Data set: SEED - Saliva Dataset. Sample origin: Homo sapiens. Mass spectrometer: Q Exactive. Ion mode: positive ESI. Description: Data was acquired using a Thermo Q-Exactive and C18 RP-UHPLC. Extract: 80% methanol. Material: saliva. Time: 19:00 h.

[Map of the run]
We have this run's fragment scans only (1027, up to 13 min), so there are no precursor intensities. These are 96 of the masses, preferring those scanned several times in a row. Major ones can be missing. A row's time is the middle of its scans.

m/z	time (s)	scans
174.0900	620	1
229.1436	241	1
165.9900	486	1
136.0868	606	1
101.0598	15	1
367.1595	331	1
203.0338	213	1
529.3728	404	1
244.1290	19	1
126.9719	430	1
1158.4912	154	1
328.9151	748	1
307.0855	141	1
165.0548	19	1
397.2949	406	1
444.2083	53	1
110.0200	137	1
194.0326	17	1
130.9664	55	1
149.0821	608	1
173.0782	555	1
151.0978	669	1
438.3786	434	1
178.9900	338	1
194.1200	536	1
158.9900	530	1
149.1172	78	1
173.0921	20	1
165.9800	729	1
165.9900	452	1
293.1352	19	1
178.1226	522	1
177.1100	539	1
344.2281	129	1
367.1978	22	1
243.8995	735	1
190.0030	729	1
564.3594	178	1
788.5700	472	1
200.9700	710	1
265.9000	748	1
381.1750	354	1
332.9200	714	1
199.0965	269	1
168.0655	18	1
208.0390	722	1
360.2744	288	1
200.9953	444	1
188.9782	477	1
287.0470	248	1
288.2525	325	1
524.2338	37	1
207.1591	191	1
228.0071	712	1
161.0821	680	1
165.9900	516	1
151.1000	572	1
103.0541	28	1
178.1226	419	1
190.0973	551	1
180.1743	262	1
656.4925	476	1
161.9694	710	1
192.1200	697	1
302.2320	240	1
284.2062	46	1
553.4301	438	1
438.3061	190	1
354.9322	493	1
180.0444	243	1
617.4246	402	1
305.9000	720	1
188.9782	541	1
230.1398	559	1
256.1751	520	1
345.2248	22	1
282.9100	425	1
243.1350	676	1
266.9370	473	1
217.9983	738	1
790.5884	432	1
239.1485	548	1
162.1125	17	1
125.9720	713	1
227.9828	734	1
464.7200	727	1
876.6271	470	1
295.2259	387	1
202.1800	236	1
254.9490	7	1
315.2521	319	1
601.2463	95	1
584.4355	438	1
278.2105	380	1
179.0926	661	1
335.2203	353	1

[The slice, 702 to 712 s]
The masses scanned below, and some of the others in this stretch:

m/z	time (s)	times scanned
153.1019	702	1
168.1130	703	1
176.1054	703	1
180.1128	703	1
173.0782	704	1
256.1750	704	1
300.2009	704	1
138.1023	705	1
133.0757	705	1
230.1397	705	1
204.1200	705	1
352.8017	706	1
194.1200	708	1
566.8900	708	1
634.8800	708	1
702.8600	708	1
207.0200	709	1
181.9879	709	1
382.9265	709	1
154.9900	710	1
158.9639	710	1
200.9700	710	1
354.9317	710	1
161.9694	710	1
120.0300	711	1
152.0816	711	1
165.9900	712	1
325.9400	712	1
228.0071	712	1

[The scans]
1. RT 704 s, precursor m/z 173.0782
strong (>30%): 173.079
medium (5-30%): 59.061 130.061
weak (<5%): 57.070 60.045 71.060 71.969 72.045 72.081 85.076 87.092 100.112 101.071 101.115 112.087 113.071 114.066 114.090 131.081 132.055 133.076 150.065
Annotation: Best ion formula, uncertain: C6H14NaO4+. This ion alone may not settle the call.

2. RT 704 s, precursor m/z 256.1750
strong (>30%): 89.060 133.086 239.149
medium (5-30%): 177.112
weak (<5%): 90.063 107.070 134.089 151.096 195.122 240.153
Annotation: Likely pentaethylene glycol, OCCOCCOCCOCCOCCO or a close isomer (C10H22O6, [M+NH4]+). Estimated probability 0.75. Class: Organooxygen compounds.
Structure candidates for C10H22O6 [M+NH4]+, most likely first:
  pentaethylene glycol, OCCOCCOCCOCCOCCO: 0.46
  not listed: 0.54
Peak formulas, by exact mass:
  89.060: C4H9O2+
  133.086: C6H13O3+
  151.096: C6H15O4+ (C4H11NO2 lost)
  177.112: C8H17O4+
  195.122: C8H19O5+ (C2H7NO lost)
  239.149: C10H23O6+ (NH3 lost)

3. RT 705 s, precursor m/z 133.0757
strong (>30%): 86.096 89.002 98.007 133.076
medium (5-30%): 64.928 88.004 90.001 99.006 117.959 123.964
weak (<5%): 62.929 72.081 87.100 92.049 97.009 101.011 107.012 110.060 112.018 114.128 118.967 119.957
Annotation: Best ion formula, uncertain: C8H9N2+. Possibly formed in the source. Some main peaks are unassigned, so the spectrum may be mixed.

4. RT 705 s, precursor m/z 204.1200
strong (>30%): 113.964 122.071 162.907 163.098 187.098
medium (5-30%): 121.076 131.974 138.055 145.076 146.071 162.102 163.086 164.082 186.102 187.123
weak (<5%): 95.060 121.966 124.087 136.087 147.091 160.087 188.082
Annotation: By mass alone: 122.071 C6H8N3+, 121.076 C7H9N2+.

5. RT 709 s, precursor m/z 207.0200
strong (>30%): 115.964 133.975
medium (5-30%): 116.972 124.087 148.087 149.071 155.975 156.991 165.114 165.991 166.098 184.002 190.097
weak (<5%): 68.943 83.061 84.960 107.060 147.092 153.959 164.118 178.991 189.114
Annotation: Likely inorganic or metal-containing ion. This scan alone may not settle the call. Estimated probability 0.78.

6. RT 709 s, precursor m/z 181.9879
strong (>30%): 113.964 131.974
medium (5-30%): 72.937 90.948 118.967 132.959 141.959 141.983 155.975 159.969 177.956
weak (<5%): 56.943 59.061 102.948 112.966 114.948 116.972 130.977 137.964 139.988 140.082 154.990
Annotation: Likely inorganic or metal-containing ion. Estimated probability 0.80.

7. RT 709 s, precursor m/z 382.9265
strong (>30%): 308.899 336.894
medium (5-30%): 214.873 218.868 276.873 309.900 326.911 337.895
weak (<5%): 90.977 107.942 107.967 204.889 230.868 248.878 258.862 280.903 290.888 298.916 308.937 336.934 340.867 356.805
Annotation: Likely inorganic or metal-containing ion. Estimated probability 0.80.

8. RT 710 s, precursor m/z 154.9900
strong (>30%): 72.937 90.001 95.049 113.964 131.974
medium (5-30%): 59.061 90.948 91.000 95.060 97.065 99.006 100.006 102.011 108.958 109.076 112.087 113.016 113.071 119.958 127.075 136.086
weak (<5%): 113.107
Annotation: Reads as iron adduct ion (FeC4H7N2O+). Estimated probability 0.93.

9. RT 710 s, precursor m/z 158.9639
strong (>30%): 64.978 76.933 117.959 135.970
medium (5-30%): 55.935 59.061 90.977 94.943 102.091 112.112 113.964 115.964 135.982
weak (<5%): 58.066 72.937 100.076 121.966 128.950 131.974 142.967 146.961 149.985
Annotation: Likely salt cluster ion. Estimated probability 0.80.

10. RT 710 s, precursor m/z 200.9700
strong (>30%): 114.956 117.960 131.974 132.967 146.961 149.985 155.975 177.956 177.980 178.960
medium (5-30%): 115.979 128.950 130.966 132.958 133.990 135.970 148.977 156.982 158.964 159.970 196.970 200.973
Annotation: Likely inorganic or metal-containing ion. Estimated probability 0.80.

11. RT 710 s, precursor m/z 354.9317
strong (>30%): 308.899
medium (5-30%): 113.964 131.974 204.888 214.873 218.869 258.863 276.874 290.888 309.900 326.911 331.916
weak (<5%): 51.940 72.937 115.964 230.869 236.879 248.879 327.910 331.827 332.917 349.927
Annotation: Likely inorganic or metal-containing ion. Estimated probability 0.80.

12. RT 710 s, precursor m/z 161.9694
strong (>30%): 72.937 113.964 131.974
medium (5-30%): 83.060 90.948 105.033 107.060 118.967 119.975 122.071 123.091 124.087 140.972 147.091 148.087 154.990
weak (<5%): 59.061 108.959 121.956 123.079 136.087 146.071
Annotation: Likely inorganic or metal-containing ion. This scan alone may not settle the call. Estimated probability 0.78.

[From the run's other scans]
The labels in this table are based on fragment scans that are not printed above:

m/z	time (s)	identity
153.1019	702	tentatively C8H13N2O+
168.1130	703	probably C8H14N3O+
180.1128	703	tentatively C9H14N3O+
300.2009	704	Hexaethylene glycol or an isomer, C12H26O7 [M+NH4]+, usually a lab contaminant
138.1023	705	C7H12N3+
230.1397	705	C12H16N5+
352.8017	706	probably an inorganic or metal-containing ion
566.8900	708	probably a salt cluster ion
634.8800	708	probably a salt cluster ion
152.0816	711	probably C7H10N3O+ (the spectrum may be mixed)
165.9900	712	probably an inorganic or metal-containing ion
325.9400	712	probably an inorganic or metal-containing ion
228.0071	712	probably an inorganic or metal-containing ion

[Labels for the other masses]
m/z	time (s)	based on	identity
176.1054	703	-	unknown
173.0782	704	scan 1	tentatively C6H14NaO4+
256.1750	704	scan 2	likely pentaethylene glycol or an isomer, C10H22O6 [M+NH4]+, usually a lab contaminant
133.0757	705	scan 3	tentatively C8H9N2+ (the spectrum may be mixed)
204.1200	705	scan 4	unknown
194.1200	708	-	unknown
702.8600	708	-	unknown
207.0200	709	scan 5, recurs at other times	probably an inorganic or metal-containing ion (perhaps background, or a peak's tail)
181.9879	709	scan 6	probably an inorganic or metal-containing ion
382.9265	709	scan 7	probably an inorganic or metal-containing ion
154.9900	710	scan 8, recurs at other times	probably an iron adduct ion (perhaps background, or a peak's tail)
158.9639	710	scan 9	probably a salt cluster ion
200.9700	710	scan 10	probably an inorganic or metal-containing ion
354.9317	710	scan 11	probably an inorganic or metal-containing ion
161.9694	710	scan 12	probably an inorganic or metal-containing ion
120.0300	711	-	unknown